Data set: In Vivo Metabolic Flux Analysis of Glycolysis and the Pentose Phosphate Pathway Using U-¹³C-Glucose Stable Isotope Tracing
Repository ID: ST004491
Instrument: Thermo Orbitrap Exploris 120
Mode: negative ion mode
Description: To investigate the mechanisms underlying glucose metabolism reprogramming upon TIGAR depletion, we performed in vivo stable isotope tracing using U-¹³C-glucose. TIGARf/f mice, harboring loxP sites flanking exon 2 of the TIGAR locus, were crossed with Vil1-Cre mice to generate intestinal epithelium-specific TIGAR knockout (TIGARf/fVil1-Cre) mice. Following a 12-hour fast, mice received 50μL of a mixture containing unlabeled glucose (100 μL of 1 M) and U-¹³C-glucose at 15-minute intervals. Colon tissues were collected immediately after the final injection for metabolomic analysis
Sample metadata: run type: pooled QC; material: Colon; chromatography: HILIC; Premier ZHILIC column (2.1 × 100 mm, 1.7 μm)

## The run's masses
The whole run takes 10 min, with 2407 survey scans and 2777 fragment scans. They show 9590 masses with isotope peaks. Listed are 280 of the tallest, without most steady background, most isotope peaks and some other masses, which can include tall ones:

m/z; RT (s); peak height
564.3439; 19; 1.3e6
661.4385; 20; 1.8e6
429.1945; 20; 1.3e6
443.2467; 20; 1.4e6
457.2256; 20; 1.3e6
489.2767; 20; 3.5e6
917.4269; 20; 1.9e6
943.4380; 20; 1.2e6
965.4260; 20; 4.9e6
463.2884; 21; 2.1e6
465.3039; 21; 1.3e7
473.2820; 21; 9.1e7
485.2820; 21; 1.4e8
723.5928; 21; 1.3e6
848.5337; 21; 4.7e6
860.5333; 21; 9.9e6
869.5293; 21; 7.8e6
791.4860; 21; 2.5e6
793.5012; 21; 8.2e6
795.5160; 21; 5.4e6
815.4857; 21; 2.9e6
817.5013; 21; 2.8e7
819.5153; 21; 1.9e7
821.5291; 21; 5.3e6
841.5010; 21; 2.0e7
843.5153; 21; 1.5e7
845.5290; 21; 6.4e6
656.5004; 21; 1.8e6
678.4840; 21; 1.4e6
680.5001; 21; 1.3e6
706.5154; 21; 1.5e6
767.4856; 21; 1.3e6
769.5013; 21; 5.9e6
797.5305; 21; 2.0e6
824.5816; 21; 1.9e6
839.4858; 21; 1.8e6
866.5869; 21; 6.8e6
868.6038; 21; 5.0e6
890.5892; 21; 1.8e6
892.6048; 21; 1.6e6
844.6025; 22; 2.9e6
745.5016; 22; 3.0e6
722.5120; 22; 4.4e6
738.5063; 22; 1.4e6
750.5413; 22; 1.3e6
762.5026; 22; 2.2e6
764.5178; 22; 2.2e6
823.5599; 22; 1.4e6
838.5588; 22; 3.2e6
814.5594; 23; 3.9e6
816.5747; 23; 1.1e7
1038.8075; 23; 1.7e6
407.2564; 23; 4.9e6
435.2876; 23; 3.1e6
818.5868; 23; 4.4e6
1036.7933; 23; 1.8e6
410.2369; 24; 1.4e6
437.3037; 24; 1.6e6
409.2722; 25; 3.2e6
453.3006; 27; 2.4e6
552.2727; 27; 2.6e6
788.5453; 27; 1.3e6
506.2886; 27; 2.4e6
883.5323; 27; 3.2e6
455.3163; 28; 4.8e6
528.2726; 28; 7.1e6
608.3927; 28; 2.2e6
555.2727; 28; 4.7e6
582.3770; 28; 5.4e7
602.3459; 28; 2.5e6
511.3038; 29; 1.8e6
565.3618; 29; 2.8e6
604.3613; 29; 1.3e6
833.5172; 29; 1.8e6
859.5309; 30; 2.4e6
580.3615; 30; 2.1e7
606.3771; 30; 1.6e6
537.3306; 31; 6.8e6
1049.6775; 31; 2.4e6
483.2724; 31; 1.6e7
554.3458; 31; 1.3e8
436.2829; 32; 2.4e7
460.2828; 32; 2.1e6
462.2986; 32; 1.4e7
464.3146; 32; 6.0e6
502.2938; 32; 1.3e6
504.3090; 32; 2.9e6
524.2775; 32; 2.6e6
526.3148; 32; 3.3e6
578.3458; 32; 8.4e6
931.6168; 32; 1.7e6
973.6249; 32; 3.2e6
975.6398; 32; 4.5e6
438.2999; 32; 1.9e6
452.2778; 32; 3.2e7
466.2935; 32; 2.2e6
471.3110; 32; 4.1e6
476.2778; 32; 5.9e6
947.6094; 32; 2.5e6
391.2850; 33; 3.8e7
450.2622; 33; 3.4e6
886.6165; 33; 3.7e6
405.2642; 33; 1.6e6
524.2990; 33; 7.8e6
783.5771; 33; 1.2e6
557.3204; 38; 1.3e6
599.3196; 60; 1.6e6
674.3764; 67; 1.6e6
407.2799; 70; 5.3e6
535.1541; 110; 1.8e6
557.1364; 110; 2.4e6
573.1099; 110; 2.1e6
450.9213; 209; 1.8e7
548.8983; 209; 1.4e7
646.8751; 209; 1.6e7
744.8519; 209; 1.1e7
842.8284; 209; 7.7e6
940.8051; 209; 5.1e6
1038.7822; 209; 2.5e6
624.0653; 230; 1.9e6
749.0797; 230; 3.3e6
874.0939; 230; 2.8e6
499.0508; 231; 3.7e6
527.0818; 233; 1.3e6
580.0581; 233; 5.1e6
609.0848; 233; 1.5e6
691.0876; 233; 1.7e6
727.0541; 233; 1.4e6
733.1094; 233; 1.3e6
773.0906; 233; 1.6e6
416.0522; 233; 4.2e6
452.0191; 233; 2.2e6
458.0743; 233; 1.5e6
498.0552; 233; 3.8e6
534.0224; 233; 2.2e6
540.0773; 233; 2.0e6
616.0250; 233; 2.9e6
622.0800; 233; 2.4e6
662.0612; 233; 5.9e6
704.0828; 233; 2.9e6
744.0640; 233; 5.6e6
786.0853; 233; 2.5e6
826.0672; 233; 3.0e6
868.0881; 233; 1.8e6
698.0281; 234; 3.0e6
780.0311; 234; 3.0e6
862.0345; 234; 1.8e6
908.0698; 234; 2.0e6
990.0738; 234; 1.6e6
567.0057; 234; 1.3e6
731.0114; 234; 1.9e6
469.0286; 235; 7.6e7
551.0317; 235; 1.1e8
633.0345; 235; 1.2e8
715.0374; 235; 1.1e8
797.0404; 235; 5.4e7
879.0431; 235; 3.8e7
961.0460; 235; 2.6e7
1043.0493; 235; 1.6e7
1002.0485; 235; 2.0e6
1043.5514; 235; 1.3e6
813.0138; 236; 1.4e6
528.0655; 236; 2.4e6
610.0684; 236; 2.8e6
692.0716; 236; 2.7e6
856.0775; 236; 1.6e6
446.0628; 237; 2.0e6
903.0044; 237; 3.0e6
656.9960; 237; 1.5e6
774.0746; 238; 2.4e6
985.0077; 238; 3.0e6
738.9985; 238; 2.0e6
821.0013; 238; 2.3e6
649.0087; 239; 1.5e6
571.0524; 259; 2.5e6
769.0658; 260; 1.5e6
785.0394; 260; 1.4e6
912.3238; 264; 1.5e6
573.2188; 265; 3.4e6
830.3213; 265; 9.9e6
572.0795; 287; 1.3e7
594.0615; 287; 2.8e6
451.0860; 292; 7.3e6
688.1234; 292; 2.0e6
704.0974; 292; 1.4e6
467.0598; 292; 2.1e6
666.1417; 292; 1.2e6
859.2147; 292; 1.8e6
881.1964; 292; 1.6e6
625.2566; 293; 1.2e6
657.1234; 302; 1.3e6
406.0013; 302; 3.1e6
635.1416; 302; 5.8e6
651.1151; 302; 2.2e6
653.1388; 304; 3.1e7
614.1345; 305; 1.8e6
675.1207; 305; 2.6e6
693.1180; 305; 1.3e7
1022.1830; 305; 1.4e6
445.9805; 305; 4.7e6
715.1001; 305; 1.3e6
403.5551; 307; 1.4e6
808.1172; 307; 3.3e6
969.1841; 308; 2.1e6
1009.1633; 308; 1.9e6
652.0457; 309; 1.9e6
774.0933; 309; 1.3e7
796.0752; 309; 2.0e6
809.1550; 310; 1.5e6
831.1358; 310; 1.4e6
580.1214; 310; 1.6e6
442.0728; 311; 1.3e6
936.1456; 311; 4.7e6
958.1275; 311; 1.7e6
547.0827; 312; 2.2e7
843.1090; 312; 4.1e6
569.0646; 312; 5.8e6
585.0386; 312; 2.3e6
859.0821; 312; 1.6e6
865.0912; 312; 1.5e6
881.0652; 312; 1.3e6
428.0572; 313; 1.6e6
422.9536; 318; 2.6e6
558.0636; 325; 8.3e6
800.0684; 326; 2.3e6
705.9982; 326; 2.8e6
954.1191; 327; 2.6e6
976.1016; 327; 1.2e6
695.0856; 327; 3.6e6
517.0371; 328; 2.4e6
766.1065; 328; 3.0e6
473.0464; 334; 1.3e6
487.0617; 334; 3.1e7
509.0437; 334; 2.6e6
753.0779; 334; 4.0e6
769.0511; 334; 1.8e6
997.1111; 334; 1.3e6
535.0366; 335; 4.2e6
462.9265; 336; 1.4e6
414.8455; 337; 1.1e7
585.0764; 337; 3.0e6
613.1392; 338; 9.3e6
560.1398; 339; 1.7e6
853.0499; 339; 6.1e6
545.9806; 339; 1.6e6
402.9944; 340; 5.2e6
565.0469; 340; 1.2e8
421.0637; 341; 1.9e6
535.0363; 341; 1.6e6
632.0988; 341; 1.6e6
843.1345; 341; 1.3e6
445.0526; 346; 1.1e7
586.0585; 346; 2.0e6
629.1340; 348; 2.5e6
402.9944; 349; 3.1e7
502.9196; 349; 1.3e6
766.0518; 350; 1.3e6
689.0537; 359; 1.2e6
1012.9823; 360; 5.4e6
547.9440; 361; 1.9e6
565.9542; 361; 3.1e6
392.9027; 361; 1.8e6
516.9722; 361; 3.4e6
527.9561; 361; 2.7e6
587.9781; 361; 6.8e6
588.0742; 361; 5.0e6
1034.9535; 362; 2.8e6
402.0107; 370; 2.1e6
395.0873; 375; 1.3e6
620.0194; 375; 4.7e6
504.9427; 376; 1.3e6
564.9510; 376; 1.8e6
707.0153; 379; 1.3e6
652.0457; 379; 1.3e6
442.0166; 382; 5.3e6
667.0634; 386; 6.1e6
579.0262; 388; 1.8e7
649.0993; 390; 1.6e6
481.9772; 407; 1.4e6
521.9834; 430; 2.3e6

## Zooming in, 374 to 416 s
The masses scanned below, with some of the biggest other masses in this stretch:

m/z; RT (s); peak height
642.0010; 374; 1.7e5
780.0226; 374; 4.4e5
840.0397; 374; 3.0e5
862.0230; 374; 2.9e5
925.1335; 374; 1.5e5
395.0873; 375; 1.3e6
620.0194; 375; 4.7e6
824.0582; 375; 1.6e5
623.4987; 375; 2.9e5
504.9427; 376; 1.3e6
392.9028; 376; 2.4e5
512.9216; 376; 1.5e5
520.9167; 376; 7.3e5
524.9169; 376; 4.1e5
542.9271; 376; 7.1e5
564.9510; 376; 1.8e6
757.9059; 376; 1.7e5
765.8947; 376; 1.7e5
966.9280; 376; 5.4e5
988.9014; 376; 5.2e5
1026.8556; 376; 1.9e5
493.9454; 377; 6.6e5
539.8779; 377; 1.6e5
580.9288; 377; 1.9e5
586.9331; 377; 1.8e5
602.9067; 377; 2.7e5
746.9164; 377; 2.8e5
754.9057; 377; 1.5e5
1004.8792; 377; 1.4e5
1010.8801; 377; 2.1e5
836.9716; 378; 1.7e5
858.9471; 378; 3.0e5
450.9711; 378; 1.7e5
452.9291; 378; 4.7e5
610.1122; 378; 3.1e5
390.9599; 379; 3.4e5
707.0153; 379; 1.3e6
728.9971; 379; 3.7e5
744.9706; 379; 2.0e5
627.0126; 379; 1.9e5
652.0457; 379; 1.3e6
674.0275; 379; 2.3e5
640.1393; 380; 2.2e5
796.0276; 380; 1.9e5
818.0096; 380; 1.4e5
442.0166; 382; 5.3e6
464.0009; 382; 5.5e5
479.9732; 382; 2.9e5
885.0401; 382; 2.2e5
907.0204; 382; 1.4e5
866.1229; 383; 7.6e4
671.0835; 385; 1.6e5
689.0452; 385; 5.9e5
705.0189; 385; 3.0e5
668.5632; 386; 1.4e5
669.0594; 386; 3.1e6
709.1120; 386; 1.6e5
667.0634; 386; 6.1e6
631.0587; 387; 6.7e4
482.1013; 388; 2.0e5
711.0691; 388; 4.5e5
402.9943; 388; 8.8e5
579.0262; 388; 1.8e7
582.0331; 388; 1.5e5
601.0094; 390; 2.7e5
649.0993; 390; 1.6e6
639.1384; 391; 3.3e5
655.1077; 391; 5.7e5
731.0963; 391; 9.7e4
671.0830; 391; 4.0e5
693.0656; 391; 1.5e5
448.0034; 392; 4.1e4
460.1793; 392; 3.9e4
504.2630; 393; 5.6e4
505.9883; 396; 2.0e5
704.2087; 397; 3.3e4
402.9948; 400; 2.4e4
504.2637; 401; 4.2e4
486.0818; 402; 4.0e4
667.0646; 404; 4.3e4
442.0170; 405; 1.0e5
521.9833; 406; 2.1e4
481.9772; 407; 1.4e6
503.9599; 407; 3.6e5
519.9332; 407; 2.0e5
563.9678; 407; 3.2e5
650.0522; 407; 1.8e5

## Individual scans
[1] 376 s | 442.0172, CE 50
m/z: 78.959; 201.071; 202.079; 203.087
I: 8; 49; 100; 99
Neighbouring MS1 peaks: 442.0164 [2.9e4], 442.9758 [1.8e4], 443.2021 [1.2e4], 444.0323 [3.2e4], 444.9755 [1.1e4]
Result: Reads as copper adduct ion (CuC14H19O12-).

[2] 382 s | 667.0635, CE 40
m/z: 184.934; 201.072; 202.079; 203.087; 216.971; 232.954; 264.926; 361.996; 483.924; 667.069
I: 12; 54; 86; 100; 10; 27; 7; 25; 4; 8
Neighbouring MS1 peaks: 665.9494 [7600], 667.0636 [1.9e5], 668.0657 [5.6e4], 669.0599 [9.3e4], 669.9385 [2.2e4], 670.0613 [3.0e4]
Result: Reads as inorganic or metal-containing ion. This scan alone may not settle the call.

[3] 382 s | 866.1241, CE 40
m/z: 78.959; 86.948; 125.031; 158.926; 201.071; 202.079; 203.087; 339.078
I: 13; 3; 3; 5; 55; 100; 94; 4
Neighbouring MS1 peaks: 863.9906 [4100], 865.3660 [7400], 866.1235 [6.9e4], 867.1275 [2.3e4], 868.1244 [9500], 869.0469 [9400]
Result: Ion formula probably C25H39N7O19P3S-. Likely class: Fatty Acyls.
Peaks: 78.959: O3P-

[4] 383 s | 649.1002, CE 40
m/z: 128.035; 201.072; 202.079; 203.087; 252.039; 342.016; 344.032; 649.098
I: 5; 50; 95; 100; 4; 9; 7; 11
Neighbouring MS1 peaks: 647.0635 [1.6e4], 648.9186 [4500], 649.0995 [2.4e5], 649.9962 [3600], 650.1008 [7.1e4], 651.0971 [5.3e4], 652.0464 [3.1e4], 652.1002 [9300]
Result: Ranked ion formulas (unconfirmed): C23H25N2O20-, score 0.32.

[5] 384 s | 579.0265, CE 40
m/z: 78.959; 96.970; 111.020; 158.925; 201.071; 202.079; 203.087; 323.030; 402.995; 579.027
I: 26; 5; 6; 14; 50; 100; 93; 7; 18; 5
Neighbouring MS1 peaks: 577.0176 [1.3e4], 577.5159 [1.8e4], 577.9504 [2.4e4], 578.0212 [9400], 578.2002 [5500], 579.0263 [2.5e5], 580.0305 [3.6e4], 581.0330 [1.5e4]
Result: Likely formula C15H22N2O18P2 ([M-H]-, ion C15H21N2O18P2-). Likely class: Pyrimidine nucleotides.
Peaks: 78.959: O3P-; 96.970: H2O4P-; 111.020: C4H3N2O2-; 323.030: C7H17O10P2-; 402.995: C9H13N2O12P2-; 579.027: precursor

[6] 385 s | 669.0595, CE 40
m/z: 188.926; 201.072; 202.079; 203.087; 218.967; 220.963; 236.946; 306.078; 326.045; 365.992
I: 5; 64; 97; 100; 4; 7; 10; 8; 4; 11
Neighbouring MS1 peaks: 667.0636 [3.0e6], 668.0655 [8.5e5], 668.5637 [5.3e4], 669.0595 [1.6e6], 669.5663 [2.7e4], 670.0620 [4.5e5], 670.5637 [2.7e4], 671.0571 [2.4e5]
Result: No confident match or formula.

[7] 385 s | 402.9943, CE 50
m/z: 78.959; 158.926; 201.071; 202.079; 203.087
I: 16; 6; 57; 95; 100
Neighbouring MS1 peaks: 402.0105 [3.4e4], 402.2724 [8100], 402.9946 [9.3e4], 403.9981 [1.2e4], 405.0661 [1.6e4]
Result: The ion is C9H13N2O12P2-. Some main peaks are unassigned, so the spectrum may be mixed.

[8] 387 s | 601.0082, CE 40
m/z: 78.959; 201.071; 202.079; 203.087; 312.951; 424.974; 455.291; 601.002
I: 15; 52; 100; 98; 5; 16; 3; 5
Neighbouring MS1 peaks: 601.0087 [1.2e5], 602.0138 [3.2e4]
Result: Appears at about the same time as scan 5, and together they fit one molecule, C15H22N2O18P2, as [M-H]- there and [M+Na-2H]- here. The ion is then C15H20N2NaO18P2-.
Peaks: 78.959: O3P-; 601.002: precursor

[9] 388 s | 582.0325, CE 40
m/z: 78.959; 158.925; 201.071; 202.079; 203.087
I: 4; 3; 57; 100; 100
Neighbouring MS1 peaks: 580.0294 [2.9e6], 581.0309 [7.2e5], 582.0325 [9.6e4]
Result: Ranked ion formulas (unconfirmed): C17H16N3O20-, score 0.21.

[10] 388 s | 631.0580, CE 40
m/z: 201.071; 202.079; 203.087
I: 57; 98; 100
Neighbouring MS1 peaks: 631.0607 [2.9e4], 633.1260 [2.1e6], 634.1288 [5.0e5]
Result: Ranked ion formulas (unconfirmed): C27H19O18-, score 0.57. If right, neutral C27H20O18, [M-H]-.

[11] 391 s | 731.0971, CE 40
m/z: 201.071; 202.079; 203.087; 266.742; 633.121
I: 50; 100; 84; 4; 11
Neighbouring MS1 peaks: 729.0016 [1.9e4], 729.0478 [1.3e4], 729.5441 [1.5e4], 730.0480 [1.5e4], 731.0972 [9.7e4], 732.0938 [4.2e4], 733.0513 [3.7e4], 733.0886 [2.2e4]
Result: Losses from the precursor: H3PO4 to 633.121. Ranked ion formulas (unconfirmed): C39H24O13P-, score 0.19.

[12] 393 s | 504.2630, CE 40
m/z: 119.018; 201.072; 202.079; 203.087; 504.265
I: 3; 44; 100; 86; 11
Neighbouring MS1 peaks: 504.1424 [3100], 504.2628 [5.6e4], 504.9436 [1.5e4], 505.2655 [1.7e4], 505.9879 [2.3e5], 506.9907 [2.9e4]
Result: Ranked ion formulas (unconfirmed): C24H44NO6P2-, score 0.18.

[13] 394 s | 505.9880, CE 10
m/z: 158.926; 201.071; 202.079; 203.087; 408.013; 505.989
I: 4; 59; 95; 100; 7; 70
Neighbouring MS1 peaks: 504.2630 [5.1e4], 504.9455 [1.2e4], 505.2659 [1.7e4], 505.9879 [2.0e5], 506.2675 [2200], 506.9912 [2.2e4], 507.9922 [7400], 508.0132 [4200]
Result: Reads as copper adduct ion (CuC13H18N3O12Cl-).

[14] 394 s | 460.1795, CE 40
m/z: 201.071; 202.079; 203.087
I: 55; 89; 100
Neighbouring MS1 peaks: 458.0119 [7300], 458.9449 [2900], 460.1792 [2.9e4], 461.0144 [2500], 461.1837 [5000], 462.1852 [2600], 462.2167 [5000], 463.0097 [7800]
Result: Ranked ion formulas (unconfirmed): C24H30NO6S-, score 0.58. If right, neutral C24H31NO6S, [M-H]-.

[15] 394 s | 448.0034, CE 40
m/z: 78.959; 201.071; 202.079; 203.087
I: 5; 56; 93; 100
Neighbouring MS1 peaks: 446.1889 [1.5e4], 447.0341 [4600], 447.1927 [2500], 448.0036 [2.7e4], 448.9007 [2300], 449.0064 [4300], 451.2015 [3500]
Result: Reads as copper adduct ion (CuC14H18O11Na-).

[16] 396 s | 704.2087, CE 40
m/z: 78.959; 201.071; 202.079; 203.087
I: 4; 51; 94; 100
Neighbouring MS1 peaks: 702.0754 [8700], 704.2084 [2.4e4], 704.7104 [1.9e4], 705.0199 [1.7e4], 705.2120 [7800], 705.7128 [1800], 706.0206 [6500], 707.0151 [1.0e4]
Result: Ranked ion formulas (unconfirmed): C35H34N3O13-, score 0.15; C33H39NO14P-, score 0.12.

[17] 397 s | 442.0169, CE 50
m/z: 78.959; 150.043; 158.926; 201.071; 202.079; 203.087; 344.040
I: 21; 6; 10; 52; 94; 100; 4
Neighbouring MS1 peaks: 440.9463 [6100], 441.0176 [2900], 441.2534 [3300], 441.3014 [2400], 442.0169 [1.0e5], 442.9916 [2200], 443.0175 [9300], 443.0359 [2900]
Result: Reads as copper adduct ion (CuC14H19O12-).

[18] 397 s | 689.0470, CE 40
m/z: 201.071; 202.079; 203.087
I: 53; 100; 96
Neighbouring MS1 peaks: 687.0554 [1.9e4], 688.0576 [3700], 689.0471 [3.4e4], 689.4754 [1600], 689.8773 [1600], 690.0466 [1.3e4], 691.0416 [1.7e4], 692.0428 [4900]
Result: Ranked ion formulas (unconfirmed): C25H21O23-, score 0.86. If right, neutral C25H22O23, [M-H]-.

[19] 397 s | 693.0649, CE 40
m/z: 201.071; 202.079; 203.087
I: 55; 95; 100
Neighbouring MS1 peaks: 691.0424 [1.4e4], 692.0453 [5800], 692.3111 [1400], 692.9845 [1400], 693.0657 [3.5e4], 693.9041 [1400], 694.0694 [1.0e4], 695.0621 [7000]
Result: Ranked ion formulas (unconfirmed): C32H22O16P-, score 0.42.

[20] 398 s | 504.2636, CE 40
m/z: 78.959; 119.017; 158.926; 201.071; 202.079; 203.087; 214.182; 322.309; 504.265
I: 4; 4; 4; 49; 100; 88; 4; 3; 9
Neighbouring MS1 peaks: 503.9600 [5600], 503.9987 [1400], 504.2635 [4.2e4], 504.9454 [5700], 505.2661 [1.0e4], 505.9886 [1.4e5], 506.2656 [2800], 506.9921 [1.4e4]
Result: Ranked ion formulas (unconfirmed): C24H42NO8S-, score 0.12.

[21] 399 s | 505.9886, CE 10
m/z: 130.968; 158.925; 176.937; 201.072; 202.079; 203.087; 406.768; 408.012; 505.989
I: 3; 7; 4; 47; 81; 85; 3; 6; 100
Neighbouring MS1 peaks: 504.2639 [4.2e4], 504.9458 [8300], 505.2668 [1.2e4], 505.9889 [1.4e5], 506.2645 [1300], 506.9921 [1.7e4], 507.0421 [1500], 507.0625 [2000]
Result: Reads as copper adduct ion (CuC13H18N3O12Cl-).

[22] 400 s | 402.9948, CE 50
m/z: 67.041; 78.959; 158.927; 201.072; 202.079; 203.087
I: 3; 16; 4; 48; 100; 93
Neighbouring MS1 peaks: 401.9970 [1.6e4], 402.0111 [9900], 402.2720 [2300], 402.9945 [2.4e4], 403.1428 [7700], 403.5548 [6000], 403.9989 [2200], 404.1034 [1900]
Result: The ion is C9H13N2O12P2-. This scan alone may not settle the call. Some main peaks are unassigned, so the spectrum may be mixed.

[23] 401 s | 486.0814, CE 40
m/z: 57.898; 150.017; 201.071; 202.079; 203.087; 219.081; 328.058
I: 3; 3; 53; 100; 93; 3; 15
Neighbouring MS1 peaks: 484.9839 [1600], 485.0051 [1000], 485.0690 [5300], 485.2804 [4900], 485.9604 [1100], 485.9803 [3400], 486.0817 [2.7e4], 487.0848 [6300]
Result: Ranked ion formulas (unconfirmed): C26H16NO9-, score 0.21.

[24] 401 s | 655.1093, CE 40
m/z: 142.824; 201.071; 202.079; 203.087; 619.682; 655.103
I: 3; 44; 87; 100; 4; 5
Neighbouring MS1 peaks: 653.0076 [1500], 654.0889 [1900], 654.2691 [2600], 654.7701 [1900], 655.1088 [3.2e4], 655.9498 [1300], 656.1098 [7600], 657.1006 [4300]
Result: Ranked ion formulas (unconfirmed): C34H23O14-, score 0.34.

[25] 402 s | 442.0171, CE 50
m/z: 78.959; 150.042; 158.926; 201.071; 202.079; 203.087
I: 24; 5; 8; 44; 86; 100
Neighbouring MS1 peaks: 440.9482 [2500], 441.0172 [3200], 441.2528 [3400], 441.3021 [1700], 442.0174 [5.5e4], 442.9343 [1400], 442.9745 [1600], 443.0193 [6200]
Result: Reads as copper adduct ion (CuC14H19O12-).

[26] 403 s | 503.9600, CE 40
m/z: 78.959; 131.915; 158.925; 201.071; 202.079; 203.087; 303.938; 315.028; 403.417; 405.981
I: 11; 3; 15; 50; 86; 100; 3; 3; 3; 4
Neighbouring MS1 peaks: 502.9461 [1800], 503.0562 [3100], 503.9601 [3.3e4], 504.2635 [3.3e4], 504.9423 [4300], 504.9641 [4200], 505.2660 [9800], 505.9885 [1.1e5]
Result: Ion formula probably C9H14N3NaO14P3-. This ion alone may not settle the call. The spectrum may be mixed.

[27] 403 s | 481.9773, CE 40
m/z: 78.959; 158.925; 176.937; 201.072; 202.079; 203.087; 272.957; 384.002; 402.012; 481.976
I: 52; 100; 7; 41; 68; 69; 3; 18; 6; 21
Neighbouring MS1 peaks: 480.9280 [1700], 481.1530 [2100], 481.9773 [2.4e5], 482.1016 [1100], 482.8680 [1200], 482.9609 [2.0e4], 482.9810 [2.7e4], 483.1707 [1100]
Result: The ion is C9H15N3O14P3-. Some main peaks are unassigned, so the spectrum may be mixed.

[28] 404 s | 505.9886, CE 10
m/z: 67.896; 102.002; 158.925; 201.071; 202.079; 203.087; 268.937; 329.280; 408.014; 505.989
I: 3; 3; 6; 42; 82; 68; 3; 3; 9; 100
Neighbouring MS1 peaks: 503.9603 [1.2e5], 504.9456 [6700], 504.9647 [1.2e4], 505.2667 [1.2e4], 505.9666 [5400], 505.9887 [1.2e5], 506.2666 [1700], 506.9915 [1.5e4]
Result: Reads as copper adduct ion (CuC13H18N3O12Cl-).

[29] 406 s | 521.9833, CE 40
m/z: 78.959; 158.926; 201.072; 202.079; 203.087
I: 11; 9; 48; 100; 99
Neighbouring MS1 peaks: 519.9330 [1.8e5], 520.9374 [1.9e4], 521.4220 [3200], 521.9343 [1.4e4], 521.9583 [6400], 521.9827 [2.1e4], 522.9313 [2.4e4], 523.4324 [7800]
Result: The ion is C10H15N5O14P3-. The spectrum may be mixed.

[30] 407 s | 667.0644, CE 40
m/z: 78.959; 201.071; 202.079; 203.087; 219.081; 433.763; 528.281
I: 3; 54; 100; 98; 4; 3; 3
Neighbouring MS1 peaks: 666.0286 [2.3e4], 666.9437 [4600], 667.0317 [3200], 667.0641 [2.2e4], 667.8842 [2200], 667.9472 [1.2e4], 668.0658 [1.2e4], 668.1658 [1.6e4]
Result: Ranked ion formulas (unconfirmed): C34H20O13P-, score 0.17.

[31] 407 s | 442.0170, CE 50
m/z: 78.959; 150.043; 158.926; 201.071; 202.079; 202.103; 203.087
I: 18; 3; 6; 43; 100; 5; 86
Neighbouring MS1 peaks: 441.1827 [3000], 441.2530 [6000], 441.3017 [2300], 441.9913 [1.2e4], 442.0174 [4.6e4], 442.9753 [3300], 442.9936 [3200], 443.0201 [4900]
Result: Reads as copper adduct ion (CuC14H19O12-).

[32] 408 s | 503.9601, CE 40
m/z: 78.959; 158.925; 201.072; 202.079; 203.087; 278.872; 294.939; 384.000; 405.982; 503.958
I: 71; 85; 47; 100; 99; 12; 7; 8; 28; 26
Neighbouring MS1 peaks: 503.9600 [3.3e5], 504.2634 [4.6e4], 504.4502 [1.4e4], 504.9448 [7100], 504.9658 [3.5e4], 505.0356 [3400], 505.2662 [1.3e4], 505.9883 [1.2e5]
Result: Ion formula probably C9H14N3NaO14P3-. This ion alone may not settle the call.

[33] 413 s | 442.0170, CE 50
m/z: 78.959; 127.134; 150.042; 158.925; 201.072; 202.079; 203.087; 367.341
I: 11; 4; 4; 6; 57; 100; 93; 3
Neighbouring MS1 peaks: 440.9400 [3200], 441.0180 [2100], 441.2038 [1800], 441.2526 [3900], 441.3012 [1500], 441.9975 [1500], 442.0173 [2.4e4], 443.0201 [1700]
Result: Reads as copper adduct ion (CuC14H19O12-).

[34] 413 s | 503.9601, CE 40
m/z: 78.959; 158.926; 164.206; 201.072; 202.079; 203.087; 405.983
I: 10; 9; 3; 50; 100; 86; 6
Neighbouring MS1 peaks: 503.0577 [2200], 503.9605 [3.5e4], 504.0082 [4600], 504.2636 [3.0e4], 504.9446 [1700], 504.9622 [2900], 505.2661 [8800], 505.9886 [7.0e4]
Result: Ion formula probably C9H14N3NaO14P3-. This ion alone may not settle the call.

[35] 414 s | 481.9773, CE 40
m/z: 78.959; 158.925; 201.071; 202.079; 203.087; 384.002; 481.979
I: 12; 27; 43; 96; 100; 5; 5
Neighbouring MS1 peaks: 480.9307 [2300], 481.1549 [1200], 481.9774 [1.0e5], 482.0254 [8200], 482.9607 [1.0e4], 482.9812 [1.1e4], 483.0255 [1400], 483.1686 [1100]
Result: The ion is C9H15N3O14P3-. Some main peaks are unassigned, so the spectrum may be mixed.

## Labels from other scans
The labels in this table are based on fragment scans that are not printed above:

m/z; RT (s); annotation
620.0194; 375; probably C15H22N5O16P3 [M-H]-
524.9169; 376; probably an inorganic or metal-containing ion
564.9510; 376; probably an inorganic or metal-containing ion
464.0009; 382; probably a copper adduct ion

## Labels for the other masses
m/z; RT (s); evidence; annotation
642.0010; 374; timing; probably [M+Na-2H]- of the molecule that gives 620.0194 (C15H22N5O16P3)
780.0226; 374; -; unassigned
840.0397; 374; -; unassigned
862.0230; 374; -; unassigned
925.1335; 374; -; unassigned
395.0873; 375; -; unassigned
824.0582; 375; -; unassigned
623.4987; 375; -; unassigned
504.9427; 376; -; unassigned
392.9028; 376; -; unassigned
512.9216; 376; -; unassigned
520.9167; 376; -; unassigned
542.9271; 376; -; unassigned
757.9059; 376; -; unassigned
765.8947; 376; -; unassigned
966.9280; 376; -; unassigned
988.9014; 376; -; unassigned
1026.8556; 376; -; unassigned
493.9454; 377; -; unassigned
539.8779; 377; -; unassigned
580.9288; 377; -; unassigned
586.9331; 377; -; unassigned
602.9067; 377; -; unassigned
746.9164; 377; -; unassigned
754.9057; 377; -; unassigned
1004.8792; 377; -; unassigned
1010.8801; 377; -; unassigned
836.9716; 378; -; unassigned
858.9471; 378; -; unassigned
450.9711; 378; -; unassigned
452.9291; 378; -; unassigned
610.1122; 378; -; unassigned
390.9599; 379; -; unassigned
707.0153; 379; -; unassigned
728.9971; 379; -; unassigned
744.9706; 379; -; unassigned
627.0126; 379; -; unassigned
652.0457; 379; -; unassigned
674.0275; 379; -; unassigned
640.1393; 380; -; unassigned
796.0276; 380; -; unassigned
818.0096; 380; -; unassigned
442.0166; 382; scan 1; probably a copper adduct ion
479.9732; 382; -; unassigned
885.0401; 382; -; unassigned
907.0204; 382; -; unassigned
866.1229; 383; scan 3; tentatively C25H39N7O19P3S-
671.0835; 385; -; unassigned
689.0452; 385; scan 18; unassigned
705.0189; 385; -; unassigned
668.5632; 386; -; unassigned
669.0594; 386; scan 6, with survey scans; probably an isotope peak of 667.0634
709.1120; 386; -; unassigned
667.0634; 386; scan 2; probably an inorganic or metal-containing ion
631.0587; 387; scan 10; unassigned
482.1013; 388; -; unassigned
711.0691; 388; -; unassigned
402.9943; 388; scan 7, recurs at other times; probably C9H13N2O12P2- (the spectrum may be mixed) (perhaps background, or a peak's tail)
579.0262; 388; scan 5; probably C15H22N2O18P2 [M-H]-
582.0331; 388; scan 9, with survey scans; probably an isotope peak of 579.0262
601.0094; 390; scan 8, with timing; probably [M+Na-2H]- of the molecule that gives 579.0262 (C15H22N2O18P2)
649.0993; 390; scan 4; unassigned
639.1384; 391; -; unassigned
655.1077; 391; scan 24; unassigned
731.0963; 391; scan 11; unassigned
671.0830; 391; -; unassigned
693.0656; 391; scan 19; unassigned
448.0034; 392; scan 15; probably a copper adduct ion
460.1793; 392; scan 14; unassigned
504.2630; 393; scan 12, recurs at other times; unassigned (perhaps background, or a peak's tail)
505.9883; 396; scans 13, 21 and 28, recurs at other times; probably a copper adduct ion (perhaps background, or a peak's tail)
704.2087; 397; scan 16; unassigned
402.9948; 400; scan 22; probably C9H13N2O12P2- (the spectrum may be mixed)
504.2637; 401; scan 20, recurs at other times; unassigned (perhaps background, or a peak's tail)
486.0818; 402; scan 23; unassigned
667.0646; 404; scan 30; unassigned
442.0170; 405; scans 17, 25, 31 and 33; probably a copper adduct ion
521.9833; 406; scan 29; probably C10H15N5O14P3- (the spectrum may be mixed)
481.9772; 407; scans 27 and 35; probably C9H15N3O14P3- (the spectrum may be mixed)
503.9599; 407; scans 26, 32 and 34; tentatively C9H14N3NaO14P3- (the spectrum may be mixed)
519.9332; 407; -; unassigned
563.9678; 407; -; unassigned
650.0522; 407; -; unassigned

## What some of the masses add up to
- At 375 s, 2 masses probably come from one molecule, C15H22N5O16P3: 620.0194 [M-H]- and 642.0010 [M+Na-2H]-.
- At 388 s, 2 masses probably come from one molecule, C15H22N2O18P2: 579.0262 [M-H]- and 601.0094 [M+Na-2H]-.